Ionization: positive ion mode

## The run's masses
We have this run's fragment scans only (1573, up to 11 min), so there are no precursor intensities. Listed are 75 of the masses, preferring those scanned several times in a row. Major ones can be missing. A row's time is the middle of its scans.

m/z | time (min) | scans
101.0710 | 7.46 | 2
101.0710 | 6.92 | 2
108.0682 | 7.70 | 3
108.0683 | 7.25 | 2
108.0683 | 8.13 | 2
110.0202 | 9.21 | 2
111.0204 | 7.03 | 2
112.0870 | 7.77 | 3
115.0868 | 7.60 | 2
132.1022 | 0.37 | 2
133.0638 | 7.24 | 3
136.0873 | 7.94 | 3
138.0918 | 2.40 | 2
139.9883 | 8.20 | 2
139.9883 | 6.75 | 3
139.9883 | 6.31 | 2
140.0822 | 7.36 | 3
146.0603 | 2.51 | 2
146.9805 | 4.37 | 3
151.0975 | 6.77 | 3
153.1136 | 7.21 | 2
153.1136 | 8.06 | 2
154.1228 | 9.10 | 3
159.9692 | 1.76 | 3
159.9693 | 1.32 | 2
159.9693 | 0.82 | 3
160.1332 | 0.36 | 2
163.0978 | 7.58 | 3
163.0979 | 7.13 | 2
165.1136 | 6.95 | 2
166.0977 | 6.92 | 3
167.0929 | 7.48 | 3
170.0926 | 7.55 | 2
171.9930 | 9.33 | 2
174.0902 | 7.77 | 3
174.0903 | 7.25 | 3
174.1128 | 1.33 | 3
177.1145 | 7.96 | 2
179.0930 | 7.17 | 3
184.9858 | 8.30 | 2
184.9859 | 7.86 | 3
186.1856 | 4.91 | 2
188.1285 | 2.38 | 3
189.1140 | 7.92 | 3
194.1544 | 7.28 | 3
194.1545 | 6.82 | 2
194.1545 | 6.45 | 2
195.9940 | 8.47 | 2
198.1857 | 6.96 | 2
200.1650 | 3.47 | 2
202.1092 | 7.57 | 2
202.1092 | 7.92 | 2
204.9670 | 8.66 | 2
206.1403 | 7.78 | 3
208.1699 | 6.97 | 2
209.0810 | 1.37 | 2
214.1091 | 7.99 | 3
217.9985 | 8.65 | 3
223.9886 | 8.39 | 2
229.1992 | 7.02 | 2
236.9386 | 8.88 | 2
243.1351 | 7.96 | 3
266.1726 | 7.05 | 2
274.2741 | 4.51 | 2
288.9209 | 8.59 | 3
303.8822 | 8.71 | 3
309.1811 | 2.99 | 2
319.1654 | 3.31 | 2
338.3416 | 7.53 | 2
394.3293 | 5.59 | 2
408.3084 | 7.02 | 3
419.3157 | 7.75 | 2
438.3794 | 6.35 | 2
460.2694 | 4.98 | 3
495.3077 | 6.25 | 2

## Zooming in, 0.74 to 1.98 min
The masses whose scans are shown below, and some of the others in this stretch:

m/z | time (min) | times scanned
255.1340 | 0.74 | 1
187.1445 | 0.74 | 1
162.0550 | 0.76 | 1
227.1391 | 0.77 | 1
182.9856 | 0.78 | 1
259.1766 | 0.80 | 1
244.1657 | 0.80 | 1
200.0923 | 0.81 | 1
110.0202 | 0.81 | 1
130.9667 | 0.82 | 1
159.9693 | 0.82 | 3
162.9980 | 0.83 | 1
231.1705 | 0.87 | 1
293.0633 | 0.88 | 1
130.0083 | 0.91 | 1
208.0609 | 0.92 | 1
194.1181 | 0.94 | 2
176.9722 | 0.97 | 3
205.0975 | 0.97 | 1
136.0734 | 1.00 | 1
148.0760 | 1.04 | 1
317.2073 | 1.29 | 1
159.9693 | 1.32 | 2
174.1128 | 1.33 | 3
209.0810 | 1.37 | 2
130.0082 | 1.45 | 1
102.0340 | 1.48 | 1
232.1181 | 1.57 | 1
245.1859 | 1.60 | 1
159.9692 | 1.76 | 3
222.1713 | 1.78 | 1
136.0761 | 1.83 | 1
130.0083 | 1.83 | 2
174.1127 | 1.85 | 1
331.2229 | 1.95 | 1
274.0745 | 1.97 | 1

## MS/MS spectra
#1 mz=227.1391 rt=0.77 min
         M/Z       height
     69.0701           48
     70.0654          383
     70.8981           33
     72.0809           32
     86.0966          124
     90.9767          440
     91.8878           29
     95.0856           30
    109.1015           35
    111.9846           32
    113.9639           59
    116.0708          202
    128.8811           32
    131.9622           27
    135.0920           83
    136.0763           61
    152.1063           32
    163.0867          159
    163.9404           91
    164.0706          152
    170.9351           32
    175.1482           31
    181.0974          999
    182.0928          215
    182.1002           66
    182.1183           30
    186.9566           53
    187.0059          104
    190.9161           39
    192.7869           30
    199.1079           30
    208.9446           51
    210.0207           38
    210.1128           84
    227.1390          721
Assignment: Likely formula C11H18N2O3 ([M+H]+, ion C11H19N2O3+). (p = 0.73).
Peaks:
m/z 227.1390 precursor
m/z 210.1128 C11H16NO3+ loss of NH3
m/z 181.0974 C9H13N2O2+ loss of C2H6O
m/z 164.0706 C9H10NO2+
m/z 163.0867 C9H11N2O+
m/z 136.0763 C8H10NO+ loss of C3H9NO2
m/z 135.0920 C8H11N2+ loss of C3H8O3
m/z 116.0708 C5H10NO2+
m/z 86.0966 C5H12N+
m/z 70.0654 C4H8N+
m/z 69.0701 C5H9+
Ranked candidates for C11H18N2O3 [M+H]+:
5-amino-2-(hex-5-ynoylamino)pentanoic acid, C#CCCCC(=O)NC(CCCN)C(=O)O 0.10
none of these 0.90

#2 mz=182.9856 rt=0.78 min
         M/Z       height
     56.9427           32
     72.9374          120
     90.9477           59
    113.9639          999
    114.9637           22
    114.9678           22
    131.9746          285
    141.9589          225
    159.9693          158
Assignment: Reads as inorganic or metal-containing ion. (p = 0.80)

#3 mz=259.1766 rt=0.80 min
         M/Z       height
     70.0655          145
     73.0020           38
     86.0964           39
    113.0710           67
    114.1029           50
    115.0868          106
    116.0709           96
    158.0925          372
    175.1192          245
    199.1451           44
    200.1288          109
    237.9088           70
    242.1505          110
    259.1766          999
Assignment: Tentative: Arg-C5:0 (C11H22N4O3, [M+H]+), CCCCC(=O)NC(CCCNC(=N)N)C(=O)O, or a close isomer.
Peaks:
m/z 259.1766 precursor
m/z 242.1505 C11H20N3O3+ loss of NH3
m/z 200.1288 C10H18NO3+ loss of CH5N3
m/z 199.1451 C10H19N2O2+ loss of CH4N2O
m/z 175.1192 C6H15N4O2+ loss of C5H8O
m/z 158.0925 C6H12N3O2+
m/z 116.0709 C5H10NO2+
m/z 115.0868 C5H11N2O+
m/z 114.1029 C5H12N3+
m/z 113.0710 C5H9N2O+
m/z 86.0964 C5H12N+
m/z 70.0655 C4H8N+

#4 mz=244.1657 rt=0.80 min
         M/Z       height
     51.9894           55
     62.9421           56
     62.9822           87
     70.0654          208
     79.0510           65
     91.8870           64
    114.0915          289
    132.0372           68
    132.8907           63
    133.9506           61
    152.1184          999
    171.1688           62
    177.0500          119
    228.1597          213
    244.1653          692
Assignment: Composition C11H22N3O3+; not identified further. This ion alone may not settle the call. (p = 0.91).
Peaks:
m/z 244.1653 precursor
m/z 152.1184 C8H14N3+ loss of C3H8O3
m/z 114.0915 C6H12NO+
m/z 70.0654 C4H8N+

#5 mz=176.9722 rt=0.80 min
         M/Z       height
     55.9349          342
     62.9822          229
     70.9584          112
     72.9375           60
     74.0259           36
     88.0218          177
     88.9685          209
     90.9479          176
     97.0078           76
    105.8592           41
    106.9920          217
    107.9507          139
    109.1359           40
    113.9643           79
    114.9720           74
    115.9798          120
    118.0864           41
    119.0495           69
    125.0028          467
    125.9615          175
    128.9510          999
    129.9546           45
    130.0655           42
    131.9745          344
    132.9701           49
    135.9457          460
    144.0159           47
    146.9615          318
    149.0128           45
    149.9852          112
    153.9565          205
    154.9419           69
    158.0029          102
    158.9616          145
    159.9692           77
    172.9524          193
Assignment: Reads as inorganic or metal-containing ion. (p = 0.80)

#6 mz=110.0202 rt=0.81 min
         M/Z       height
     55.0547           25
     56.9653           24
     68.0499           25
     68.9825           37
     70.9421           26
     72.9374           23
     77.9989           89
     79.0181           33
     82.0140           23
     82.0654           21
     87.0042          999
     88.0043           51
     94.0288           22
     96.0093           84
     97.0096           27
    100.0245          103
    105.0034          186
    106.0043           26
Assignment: Reads as inorganic or metal-containing ion. (p = 0.91)

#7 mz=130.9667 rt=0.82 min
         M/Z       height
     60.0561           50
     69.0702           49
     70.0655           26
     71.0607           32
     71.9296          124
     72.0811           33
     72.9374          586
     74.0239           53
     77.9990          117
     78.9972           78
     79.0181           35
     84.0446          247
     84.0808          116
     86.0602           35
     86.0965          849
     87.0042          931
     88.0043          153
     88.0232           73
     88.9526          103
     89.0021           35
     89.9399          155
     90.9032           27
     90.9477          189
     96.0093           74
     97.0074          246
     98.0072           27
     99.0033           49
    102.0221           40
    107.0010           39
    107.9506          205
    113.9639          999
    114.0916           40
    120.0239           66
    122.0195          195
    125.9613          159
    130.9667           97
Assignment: Reads as iron adduct ion (FeC2H5NO2+). A better scan would help confirm this. (p = 0.95)

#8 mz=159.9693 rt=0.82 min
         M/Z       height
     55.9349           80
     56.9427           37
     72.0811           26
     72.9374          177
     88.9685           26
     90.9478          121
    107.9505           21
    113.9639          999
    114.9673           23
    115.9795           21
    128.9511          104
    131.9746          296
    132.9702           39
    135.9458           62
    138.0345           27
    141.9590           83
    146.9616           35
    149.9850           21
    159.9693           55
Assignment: Reads as inorganic or metal-containing ion. (p = 0.80)

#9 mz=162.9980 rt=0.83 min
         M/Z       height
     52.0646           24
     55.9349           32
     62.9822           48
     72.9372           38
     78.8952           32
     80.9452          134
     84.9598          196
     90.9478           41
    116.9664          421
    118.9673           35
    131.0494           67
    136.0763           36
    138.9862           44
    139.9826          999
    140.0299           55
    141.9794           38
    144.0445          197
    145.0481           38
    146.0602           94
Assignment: Reads as inorganic or metal-containing ion. (p = 0.80)

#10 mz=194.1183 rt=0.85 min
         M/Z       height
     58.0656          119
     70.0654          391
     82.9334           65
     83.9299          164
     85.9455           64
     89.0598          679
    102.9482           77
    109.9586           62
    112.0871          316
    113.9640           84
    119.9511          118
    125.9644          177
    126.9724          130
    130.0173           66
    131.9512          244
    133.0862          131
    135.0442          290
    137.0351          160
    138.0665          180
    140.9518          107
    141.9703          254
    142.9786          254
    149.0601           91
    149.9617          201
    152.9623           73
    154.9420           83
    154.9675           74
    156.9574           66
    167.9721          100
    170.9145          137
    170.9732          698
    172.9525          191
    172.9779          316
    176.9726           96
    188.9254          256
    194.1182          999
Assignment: Tentative composition C11H16NO2+. A better scan would help confirm this. Some main peaks are unassigned, so the spectrum may be mixed.

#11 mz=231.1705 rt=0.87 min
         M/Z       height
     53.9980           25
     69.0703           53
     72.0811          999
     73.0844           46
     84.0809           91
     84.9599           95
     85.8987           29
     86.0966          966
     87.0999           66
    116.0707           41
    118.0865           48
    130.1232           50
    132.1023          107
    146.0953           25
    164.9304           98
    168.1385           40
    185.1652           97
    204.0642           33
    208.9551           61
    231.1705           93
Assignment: Tentatively ValylIsoleucine, CCC(C)C(NC(=O)C(N)C(C)C)C(=O)O or a related isomer (C11H22N2O3, [M+H]+). (p = 0.53). Class: Carboxylic acids and derivatives.
Peaks:
m/z 231.1705 precursor
m/z 185.1652 C10H21N2O+ loss of CH2O2
m/z 168.1385 C10H18NO+ loss of CH5NO2
m/z 132.1023 C6H14NO2+ loss of C5H9NO
m/z 130.1232 C7H16NO+
m/z 118.0865 C5H12NO2+
m/z 116.0707 C5H10NO2+
m/z 86.0966 C5H12N+
m/z 84.0809 C5H10N+
m/z 72.0811 C4H10N+
m/z 69.0703 C5H9+

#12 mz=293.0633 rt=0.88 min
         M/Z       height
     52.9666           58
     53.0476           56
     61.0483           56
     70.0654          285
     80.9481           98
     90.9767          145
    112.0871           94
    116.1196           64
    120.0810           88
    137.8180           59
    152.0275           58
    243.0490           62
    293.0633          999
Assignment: Low-mass fragments fit 112.0871 C5H10N3+, 70.0654 C4H8N+. Possible markers: 70.0654 (proline immonium).

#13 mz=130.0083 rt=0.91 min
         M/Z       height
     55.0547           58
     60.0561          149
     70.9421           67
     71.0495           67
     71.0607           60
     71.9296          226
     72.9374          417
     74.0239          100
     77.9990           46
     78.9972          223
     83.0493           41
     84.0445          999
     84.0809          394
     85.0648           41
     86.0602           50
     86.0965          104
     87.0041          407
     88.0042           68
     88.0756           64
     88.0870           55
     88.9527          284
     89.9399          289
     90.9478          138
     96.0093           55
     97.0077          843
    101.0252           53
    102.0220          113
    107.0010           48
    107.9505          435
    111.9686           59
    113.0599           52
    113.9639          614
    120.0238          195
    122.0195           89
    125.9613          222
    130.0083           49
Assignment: Unassigned.

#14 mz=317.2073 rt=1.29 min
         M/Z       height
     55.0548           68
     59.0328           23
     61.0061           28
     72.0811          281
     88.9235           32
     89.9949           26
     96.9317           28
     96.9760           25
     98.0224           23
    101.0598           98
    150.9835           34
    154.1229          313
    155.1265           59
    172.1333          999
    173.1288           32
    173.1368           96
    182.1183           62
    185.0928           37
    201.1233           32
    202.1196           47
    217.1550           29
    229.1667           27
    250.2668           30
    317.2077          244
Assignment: Likely formula C15H28N2O5 ([M+H]+, ion C15H29N2O5+). (p = 0.95). Class: Carboxylic acids and derivatives.
Peaks:
m/z 317.2077 precursor
m/z 182.1183 C10H16NO2+
m/z 172.1333 C9H18NO2+
m/z 154.1229 C9H16NO+
m/z 101.0598 C5H9O2+
m/z 72.0811 C4H10N+
m/z 55.0548 C4H7+
Ranked candidates for C15H28N2O5 [M+H]+:
CCC(O)CC(=O)NC(C(=O)NC(C(=O)O)C(C)C)C(C)C (in silico) 0.12
none of these 0.88

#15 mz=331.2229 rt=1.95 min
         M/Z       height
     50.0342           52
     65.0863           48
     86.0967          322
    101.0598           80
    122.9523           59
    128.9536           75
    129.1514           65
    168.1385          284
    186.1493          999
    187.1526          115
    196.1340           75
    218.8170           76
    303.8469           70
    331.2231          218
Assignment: Likely formula C16H30N2O5 ([M+H]+, ion C16H31N2O5+). (p = 0.96). Class: Carboxylic acids and derivatives.
Peaks:
m/z 331.2231 precursor
m/z 196.1340 C11H18NO2+
m/z 186.1493 C10H20NO2+
m/z 168.1385 C10H18NO+
m/z 101.0598 C5H9O2+
m/z 86.0967 C5H12N+

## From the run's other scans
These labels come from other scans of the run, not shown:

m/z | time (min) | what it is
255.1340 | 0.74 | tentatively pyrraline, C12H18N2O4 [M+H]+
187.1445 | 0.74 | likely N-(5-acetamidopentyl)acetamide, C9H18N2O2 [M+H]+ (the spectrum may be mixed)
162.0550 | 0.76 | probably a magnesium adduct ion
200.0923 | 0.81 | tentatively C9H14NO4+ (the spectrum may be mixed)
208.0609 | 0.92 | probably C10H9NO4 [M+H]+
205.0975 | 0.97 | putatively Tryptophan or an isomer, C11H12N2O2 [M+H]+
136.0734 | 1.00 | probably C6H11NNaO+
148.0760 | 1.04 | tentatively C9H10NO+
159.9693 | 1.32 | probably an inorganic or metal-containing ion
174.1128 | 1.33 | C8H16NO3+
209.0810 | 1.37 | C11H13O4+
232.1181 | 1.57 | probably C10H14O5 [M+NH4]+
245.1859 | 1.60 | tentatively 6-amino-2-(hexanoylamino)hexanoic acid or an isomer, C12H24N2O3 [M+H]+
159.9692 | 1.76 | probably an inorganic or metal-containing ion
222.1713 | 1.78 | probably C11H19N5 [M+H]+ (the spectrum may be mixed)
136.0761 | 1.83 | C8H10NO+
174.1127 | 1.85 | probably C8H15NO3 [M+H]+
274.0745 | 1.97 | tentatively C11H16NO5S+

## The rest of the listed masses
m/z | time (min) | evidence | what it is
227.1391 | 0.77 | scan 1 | probably C11H18N2O3 [M+H]+
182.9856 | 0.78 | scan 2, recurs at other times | probably an inorganic or metal-containing ion (perhaps background, or a peak's tail)
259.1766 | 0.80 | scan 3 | tentatively Arg-C5:0 or an isomer, C11H22N4O3 [M+H]+
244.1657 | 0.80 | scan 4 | probably C11H22N3O3+
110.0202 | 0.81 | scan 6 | probably an inorganic or metal-containing ion
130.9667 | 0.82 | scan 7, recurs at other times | probably an iron adduct ion (perhaps background, or a peak's tail)
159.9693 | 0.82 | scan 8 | probably an inorganic or metal-containing ion
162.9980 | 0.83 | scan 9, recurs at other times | probably an inorganic or metal-containing ion (perhaps background, or a peak's tail)
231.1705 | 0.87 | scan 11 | tentatively ValylIsoleucine or an isomer, C11H22N2O3 [M+H]+
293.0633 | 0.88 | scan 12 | unknown
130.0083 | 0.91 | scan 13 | unknown
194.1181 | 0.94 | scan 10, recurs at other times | tentatively C11H16NO2+ (the spectrum may be mixed) (perhaps background, or a peak's tail)
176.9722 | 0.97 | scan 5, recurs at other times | probably an inorganic or metal-containing ion (perhaps background, or a peak's tail)
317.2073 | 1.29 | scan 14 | probably C15H28N2O5 [M+H]+
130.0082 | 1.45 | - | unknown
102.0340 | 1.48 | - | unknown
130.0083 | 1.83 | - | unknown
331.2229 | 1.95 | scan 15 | probably C16H30N2O5 [M+H]+